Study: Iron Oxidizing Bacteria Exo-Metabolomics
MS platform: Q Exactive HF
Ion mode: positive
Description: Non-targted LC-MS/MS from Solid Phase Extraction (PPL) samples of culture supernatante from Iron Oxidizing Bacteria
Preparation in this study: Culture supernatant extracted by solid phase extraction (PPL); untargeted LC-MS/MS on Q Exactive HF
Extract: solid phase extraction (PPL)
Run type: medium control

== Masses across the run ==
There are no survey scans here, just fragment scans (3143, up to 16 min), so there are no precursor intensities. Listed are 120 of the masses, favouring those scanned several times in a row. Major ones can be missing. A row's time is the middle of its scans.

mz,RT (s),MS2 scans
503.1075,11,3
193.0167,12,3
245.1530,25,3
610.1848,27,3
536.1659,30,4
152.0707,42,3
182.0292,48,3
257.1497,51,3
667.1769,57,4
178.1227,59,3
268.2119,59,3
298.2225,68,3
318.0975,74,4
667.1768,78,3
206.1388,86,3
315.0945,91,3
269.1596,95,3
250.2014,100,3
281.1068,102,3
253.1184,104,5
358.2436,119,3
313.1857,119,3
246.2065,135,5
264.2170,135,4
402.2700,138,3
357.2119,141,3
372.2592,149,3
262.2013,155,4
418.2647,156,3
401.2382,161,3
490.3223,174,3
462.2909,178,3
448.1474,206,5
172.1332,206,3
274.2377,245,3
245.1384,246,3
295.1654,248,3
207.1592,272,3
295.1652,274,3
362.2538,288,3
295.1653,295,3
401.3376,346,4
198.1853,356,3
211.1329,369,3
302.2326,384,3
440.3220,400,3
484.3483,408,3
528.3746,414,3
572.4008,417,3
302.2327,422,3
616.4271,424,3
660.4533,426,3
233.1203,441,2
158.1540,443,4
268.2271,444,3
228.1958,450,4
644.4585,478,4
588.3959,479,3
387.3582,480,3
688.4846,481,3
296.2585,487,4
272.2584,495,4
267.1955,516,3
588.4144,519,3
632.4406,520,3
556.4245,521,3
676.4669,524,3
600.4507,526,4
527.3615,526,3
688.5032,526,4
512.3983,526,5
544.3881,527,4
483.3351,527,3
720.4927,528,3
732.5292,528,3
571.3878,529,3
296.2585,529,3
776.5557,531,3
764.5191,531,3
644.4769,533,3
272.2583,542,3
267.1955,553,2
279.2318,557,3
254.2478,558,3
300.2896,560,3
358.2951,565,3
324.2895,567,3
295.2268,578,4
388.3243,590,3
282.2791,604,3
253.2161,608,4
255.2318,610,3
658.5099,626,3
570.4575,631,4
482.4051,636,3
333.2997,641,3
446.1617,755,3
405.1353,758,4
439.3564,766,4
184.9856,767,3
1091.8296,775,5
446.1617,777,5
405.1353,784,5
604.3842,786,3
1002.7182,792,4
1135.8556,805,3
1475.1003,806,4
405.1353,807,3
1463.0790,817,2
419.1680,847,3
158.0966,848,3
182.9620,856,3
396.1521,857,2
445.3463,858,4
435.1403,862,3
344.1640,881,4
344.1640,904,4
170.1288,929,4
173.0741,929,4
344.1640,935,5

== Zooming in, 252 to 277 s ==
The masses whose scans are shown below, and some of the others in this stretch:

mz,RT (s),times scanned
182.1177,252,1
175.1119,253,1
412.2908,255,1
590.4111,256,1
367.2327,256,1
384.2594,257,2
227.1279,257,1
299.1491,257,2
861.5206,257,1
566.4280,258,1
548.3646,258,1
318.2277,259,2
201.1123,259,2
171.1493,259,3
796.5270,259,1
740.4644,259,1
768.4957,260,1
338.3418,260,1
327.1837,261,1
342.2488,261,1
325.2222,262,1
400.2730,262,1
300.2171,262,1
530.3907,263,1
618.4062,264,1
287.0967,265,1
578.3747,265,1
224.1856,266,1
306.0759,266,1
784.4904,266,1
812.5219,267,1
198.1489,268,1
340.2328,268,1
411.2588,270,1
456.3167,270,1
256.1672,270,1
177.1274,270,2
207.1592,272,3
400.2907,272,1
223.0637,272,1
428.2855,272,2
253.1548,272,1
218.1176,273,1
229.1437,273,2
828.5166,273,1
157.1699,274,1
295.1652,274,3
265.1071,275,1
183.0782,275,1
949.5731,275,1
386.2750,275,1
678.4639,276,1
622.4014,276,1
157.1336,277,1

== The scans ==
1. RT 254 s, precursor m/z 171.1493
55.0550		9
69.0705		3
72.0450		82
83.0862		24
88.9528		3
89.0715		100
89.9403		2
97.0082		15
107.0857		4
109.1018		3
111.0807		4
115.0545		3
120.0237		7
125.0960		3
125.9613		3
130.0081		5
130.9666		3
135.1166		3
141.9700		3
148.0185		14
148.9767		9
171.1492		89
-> Ion C9H19N2O+, likely [M+H]+ of C9H18N2O; structure open.
Candidates for C9H18N2O [M+H]+, with the chance of each: 3-Cyclohexyl-1,1-dimethylurea, CN(C)C(=O)NC1CCCCC1, p=0.50; none of these, p=0.50
Assigned peaks: 171.1492 precursor; 107.0857 C8H11+; 89.0715 C3H9N2O+; 83.0862 C6H11+; 72.0450 C3H6NO+; 55.0550 C4H7+

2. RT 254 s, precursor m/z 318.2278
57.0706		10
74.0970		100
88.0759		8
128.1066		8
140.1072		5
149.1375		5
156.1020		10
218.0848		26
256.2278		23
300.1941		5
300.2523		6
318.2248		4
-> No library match. Tentative formulas, best first: C16H32NO5+, score 0.54. The first would be C16H31NO5 as [M+H]+. Under C16H32NO5+: assigned product ions: 256.2278 C15H30NO2+, 156.1020 C8H14NO2+, 140.1072 C8H14NO+, 128.1066 C7H14NO+, 88.0759 C4H10NO+, 74.0970 C4H12N+, 57.0706 C4H9+.

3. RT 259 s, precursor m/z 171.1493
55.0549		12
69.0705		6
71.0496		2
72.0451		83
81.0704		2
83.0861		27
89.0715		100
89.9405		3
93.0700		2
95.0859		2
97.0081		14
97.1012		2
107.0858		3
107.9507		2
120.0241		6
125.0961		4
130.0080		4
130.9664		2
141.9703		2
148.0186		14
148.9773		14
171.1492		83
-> Ion C9H19N2O+, likely [M+H]+ of C9H18N2O; structure open.
Candidates for C9H18N2O [M+H]+, with the chance of each: 3-Cyclohexyl-1,1-dimethylurea, CN(C)C(=O)NC1CCCCC1, p=0.50; none of these, p=0.50
Assigned peaks: 171.1492 precursor; 89.0715 C3H9N2O+; 83.0861 C6H11+; 72.0451 C3H6NO+; 69.0705 C5H9+; 55.0549 C4H7+

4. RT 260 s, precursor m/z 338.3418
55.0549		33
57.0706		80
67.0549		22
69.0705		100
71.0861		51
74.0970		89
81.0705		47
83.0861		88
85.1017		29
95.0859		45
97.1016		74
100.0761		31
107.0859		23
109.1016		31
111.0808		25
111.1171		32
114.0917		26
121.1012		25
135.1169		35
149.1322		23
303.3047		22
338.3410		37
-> Lipid FA 22:1 amide (C22H43NO, [M+H]+), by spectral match.
Assigned peaks: 338.3410 precursor; 303.3047 C22H39+; 149.1322 C11H17+; 135.1169 C10H15+; 121.1012 C9H13+; 114.0917 C6H12NO+; 111.1171 C8H15+; 111.0808 C7H11O+; 109.1016 C8H13+; 107.0859 C8H11+; 100.0761 C5H10NO+; 97.1016 C7H13+; 95.0859 C7H11+; 85.1017 C6H13+; 83.0861 C6H11+; 81.0705 C6H9+; 71.0861 C5H11+; 69.0705 C5H9+; 67.0549 C5H7+; 57.0706 C4H9+; 55.0549 C4H7+

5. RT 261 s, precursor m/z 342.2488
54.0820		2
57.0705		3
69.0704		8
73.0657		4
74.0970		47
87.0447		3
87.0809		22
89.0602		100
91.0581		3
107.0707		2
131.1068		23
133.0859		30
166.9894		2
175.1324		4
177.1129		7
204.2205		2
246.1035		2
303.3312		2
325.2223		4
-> Ion formula C15H36NO7+; adduct and structure open. Class: Organooxygen compounds.
Assigned peaks: 177.1129 C8H17O4+; 133.0859 C6H13O3+; 131.1068 C7H15O2+; 89.0602 C4H9O2+; 87.0809 C5H11O+; 73.0657 C4H9O+; 69.0704 C5H9+

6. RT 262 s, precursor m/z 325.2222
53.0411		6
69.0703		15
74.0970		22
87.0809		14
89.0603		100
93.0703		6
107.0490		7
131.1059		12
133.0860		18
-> Ion C15H33O7+, likely [M+H]+ of C15H32O7; structure open. Class: Organooxygen compounds.
Candidates for C15H32O7 [M+H]+, with the chance of each: CCCOCCOCCOCCOCCOCCOCCO, p=0.12; CCCC(O)COCCOCCOCCOCCOCCO, p=0.04; none of these, p=0.84
Assigned peaks: 133.0860 C6H13O3+; 107.0490 C7H7O+; 93.0703 C7H9+; 89.0603 C4H9O2+; 87.0809 C5H11O+; 69.0703 C5H9+

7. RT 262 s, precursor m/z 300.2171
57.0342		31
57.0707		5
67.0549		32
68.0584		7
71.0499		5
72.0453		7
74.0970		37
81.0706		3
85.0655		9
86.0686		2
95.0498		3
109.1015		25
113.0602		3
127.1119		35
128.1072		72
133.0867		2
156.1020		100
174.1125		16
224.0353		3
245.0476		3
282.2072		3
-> Ion C16H30NO4+, likely [M+H]+ of C16H29NO4; structure open.
Assigned peaks: 174.1125 C8H16NO3+; 156.1020 C8H14NO2+; 128.1072 C7H14NO+; 127.1119 C8H15O+; 109.1015 C8H13+; 85.0655 C5H9O+; 74.0970 C4H12N+; 72.0453 C3H6NO+; 71.0499 C4H7O+; 67.0549 C5H7+; 57.0707 C4H9+; 57.0342 C3H5O+

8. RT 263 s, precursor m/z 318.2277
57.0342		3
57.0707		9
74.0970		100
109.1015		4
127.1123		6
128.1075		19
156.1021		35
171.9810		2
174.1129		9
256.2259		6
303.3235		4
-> Ion formula C16H32NO5+; adduct and structure open. Another ion of the same compound would help confirm this.
Assigned peaks: 174.1129 C8H16NO3+; 156.1021 C8H14NO2+; 128.1075 C7H14NO+; 127.1123 C8H15O+; 74.0970 C4H12N+; 57.0707 C4H9+

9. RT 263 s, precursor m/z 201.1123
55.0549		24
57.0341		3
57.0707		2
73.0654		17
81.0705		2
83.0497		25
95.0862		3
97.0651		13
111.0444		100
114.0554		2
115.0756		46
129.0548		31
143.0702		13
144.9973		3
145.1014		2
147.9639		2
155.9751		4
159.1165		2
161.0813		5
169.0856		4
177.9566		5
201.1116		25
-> Ion formula C10H17O4+; adduct and structure open.
Assigned peaks: 201.1116 precursor; 161.0813 C7H13O4+; 143.0702 C7H11O3+; 129.0548 C6H9O3+; 115.0756 C6H11O2+; 111.0444 C6H7O2+; 97.0651 C6H9O+; 83.0497 C5H7O+; 73.0654 C4H9O+; 55.0549 C4H7+

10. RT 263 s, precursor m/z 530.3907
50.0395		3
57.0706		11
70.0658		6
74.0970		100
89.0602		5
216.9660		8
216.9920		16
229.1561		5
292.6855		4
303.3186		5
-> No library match. Formula: undetermined. Small ions: 89.0602 C4H9O2+, 74.0970 C4H12N+, 70.0658 C4H8N+.

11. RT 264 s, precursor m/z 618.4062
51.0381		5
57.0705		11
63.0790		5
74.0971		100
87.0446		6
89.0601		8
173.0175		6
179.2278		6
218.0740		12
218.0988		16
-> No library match. Formula: undetermined. Small ions: 89.0601 C4H9O2+, 87.0446 C4H7O2+, 74.0971 C4H12N+, 57.0705 C4H9+.

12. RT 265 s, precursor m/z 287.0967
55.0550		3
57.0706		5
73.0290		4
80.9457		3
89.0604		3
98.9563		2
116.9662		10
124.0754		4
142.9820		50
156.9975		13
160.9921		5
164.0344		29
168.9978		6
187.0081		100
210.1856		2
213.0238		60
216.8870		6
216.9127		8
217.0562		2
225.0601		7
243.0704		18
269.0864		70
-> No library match. Tentative formulas, best first: C15H21Cl2O+, score 0.20. Mass differences fit H2O to 269.0864.

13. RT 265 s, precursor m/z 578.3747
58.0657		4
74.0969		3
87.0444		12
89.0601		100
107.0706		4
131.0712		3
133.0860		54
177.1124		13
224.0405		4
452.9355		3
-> Ion C25H56NO13+, likely [M+NH4]+ of C25H52O13; structure open.
Candidates for C25H52O13 [M+NH4]+, with the chance of each: COCCOCCOCCOCCOCCOCCOCCOCCOCCOCCOCCOCCO, p=0.19; CC(O)COCCOCCOCCOCCOCCOCCOCCOCCOCCOCCOCCO, p=0.11; none of these, p=0.70
Assigned peaks: 177.1124 C8H17O4+; 133.0860 C6H13O3+; 89.0601 C4H9O2+; 87.0444 C4H7O2+

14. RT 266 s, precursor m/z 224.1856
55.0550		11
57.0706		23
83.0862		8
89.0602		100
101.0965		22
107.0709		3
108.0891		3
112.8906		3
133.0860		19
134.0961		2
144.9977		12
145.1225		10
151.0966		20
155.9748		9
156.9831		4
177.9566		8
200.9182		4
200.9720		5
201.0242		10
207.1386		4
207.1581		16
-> Best structure, with high confidence: Triethylene glycol monobutyl ether, CCCCOCCOCCOCCO (C10H22O4, [M+NH4]+).
Candidates for C10H22O4 [M+NH4]+, with the chance of each: Triethylene glycol monobutyl ether, CCCCOCCOCCOCCO, p=0.96; none of these, p=0.04
Assigned peaks: 151.0966 C6H15O4+ from *OCCOCCOCCO; 145.1225 C8H17O2+ from *CCOCCOCCCC; 101.0965 C6H13O+ from *CCOCCCC; 89.0602 C4H9O2+ from *CCOCCO; 83.0862 C6H11+; 57.0706 C4H9+ from *CCCC; 55.0550 C4H7+

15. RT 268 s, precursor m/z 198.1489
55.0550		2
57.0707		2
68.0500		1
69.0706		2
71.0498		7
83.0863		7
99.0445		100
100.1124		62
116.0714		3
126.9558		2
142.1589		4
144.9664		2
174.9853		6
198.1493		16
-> Ion formula C11H20NO2+; adduct and structure open.
Assigned peaks: 198.1493 precursor; 142.1589 C9H20N+; 100.1124 C6H14N+; 99.0445 C5H7O2+; 83.0863 C6H11+; 71.0498 C4H7O+

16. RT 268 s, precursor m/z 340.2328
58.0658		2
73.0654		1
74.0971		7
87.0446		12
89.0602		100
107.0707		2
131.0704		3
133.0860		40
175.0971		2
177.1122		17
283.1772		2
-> Ion C15H34NO7+, likely [M+NH4]+ of C15H30O7; structure open.
Candidates for C15H30O7 [M+NH4]+, with the chance of each: C=C(C)OCCOCCOCCOCCOCCOCCO, p=0.17; CC=COCCOCCOCCOCCOCCOCCO, p=0.09; CC1(C)OCCOCCOCCOCCOCCOCCO1 (in silico), p=0.05; none of these, p=0.69
Assigned peaks: 177.1122 C8H17O4+; 133.0860 C6H13O3+; 89.0602 C4H9O2+; 87.0446 C4H7O2+

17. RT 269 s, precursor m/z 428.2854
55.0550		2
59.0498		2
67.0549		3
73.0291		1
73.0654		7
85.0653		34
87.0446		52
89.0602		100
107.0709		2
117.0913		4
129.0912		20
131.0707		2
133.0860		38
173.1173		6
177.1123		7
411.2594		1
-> [M+NH4]+ of C19H38O9; best candidate, uncertain: C=CCOCCOCCOCCOCCOCCOCCOCCOCCO. Class: Organooxygen compounds.
Candidates for C19H38O9 [M+NH4]+, with the chance of each: C=CCOCCOCCOCCOCCOCCOCCOCCOCCO, p=0.62; C=C(C)OCCOCCOCCOCCOCCOCCOCCOCCO, p=0.05; none of these, p=0.33
Assigned peaks: 177.1123 C8H17O4+; 173.1173 C9H17O3+; 133.0860 C6H13O3+; 129.0912 C7H13O2+; 117.0913 C6H13O2+; 89.0602 C4H9O2+; 87.0446 C4H7O2+; 85.0653 C5H9O+; 73.0654 C4H9O+

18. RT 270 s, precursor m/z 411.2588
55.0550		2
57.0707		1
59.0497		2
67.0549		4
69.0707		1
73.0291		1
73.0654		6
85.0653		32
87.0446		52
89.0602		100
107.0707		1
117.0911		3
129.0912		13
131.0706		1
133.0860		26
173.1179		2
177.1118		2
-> Appears at about the same time as scan 17, and the two masses fit one molecule, C19H38O9, as [M+NH4]+ there and [M+H]+ here. The ion is then C19H39O9+.
Candidates for C19H38O9 [M+H]+, with the chance of each: C=CCOCCOCCOCCOCCOCCOCCOCCOCCO, p=0.41; C=C(C)OCCOCCOCCOCCOCCOCCOCCOCCO, p=0.05; none of these, p=0.54
Assigned peaks: 133.0860 C6H13O3+; 129.0912 C7H13O2+; 89.0602 C4H9O2+; 87.0446 C4H7O2+; 85.0653 C5H9O+; 73.0654 C4H9O+

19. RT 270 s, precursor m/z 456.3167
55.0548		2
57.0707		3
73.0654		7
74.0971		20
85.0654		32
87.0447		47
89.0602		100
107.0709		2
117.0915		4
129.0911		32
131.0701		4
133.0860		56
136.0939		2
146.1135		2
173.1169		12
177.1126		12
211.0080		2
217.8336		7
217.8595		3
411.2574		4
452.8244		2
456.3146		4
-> Ion C21H46NO9+, likely [M+NH4]+ of C21H42O9; structure open.
Assigned peaks: 456.3146 precursor; 177.1126 C8H17O4+; 173.1169 C9H17O3+; 133.0860 C6H13O3+; 129.0911 C7H13O2+; 89.0602 C4H9O2+; 87.0447 C4H7O2+; 85.0654 C5H9O+; 73.0654 C4H9O+

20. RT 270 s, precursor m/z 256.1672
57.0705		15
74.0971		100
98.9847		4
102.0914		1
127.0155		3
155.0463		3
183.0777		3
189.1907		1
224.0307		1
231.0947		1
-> Best ion formula, uncertain: C17H22NO+.
Assigned peaks: 74.0971 C4H12N+; 57.0705 C4H9+

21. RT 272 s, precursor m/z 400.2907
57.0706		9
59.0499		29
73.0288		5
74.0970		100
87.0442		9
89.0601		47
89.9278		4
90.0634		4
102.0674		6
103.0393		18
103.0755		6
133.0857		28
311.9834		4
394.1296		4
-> Best ion formula, uncertain: C18H42NO8+.
Assigned peaks: 133.0857 C6H13O3+; 103.0755 C5H11O2+; 103.0393 C4H7O3+; 89.0601 C4H9O2+; 87.0442 C4H7O2+; 73.0288 C3H5O2+; 59.0499 C3H7O+; 57.0706 C4H9+

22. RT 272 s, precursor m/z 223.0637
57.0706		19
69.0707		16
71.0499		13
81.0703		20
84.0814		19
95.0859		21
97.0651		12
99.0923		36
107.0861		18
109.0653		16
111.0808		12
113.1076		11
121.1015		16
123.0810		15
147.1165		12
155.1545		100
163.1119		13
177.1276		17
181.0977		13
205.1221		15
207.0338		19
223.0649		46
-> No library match. Formula: undetermined. Small ions: 111.0808 C7H11O+, 109.0653 C7H9O+, 107.0861 C8H11+, 97.0651 C6H9O+, 95.0859 C7H11+, 84.0814 C5H10N+, 81.0703 C6H9+, 71.0499 C4H7O+. Often a marker: 84.0814 (lysine or pipecolate immonium); isomers are possible.

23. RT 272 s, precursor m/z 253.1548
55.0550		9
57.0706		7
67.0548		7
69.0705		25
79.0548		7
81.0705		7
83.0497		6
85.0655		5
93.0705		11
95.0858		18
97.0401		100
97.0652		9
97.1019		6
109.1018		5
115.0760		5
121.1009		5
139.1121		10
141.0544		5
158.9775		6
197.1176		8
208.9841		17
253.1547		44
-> Ion C13H21N2O3+, likely [M+H]+ of C13H20N2O3; structure open.
Assigned peaks: 253.1547 precursor; 197.1176 C11H17O3+; 141.0544 C7H9O3+; 139.1121 C9H15O+; 121.1009 C9H13+; 115.0760 C6H11O2+; 109.1018 C8H13+; 97.1019 C7H13+; 97.0652 C6H9O+; 97.0401 C4H5N2O+; 95.0858 C7H11+; 93.0705 C7H9+; 85.0655 C5H9O+; 83.0497 C5H7O+; 81.0705 C6H9+; 79.0548 C6H7+; 69.0705 C5H9+; 67.0548 C5H7+; 57.0706 C4H9+; 55.0550 C4H7+

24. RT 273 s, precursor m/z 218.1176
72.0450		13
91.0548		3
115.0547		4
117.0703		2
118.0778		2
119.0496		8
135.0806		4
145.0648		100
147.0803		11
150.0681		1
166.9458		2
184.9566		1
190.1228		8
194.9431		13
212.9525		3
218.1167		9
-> Ion formula C13H16NO2+; adduct and structure open.
Assigned peaks: 218.1167 precursor; 190.1228 C12H16NO+; 147.0803 C10H11O+; 145.0648 C10H9O+; 135.0806 C9H11O+; 119.0496 C8H7O+; 115.0547 C9H7+; 72.0450 C3H6NO+

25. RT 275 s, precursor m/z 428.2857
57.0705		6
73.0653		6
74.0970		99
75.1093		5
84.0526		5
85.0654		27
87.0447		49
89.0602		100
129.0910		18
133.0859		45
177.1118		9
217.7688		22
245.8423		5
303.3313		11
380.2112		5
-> Ion formula C19H42NO9+; adduct and structure open.
Assigned peaks: 177.1118 C8H17O4+; 133.0859 C6H13O3+; 129.0910 C7H13O2+; 89.0602 C4H9O2+; 87.0447 C4H7O2+; 85.0654 C5H9O+; 73.0653 C4H9O+; 57.0705 C4H9+

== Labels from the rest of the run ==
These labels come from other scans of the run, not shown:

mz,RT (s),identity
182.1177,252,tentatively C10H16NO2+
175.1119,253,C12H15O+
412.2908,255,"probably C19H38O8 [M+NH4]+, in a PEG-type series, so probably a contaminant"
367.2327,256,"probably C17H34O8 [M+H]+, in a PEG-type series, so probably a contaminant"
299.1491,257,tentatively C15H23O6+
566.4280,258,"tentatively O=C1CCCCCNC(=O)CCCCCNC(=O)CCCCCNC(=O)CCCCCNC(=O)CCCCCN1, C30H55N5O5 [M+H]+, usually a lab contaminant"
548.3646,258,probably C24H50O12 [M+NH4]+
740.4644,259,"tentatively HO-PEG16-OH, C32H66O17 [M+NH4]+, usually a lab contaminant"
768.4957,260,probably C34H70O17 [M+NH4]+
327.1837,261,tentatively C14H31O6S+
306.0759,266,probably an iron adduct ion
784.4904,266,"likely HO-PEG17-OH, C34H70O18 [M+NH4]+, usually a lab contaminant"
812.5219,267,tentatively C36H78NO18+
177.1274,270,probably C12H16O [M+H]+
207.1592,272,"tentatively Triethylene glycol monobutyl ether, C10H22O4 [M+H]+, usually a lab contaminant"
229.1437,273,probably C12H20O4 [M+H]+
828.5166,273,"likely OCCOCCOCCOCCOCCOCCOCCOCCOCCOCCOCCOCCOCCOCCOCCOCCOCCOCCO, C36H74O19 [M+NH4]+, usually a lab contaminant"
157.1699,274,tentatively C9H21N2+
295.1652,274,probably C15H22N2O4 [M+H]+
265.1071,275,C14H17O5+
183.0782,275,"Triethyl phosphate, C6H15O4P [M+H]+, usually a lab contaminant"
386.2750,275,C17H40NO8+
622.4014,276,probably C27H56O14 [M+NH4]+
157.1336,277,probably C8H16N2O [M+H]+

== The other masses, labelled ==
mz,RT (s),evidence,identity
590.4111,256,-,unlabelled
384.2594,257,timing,"probably [M+NH4]+ of the molecule that gives 367.2327 (C17H34O8), in a PEG-type series, so probably a contaminant"
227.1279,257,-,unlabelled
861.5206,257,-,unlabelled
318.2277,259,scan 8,probably C16H32NO5+
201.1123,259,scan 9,C10H17O4+
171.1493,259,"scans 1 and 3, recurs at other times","probably C9H18N2O [M+H]+ (perhaps background, or a peak's tail)"
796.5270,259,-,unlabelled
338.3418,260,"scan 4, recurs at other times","putatively FA 22:1 amide, C22H43NO [M+H]+, usually a lab contaminant (perhaps background, or a peak's tail)"
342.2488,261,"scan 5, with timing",probably [M+NH4]+ of the molecule that gives 325.2222 (C15H32O7)
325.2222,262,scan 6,probably C15H32O7 [M+H]+
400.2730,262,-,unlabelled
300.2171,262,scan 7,probably C16H29NO4 [M+H]+
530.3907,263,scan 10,unlabelled
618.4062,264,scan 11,unlabelled
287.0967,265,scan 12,unlabelled
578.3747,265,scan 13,probably C25H52O13 [M+NH4]+
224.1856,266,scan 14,"Triethylene glycol monobutyl ether, C10H22O4 [M+NH4]+, usually a lab contaminant"
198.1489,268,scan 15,C11H20NO2+
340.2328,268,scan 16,"probably C15H30O7 [M+NH4]+, in a PEG-type series, so probably a contaminant"
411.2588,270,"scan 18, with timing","probably [M+H]+ of the molecule that gives 428.2855 (tentatively C=CCOCCOCCOCCOCCOCCOCCOCCOCCO), usually a lab contaminant"
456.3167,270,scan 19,"probably C21H42O9 [M+NH4]+, in a PEG-type series, so probably a contaminant"
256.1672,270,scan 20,tentatively C17H22NO+
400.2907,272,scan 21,tentatively C18H42NO8+
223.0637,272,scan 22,unlabelled
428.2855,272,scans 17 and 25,"tentatively C=CCOCCOCCOCCOCCOCCOCCOCCOCCO, C19H38O9 [M+NH4]+, usually a lab contaminant"
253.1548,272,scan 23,probably C13H20N2O3 [M+H]+
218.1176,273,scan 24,C13H16NO2+
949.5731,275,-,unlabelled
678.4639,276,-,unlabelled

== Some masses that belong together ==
- At 256 s, 2 masses probably come from one molecule, C17H34O8, in a PEG-type series, so probably a contaminant: 367.2327 [M+H]+ and 384.2594 [M+NH4]+.
- At 262 s, 2 masses probably come from one molecule, C15H32O7: 325.2222 [M+H]+ and 342.2488 [M+NH4]+.
- At 272 s, 2 masses probably come from one molecule, tentatively C=CCOCCOCCOCCOCCOCCOCCOCCOCCO (C19H38O9), usually a lab contaminant: 428.2855 [M+NH4]+ and 411.2588 [M+H]+.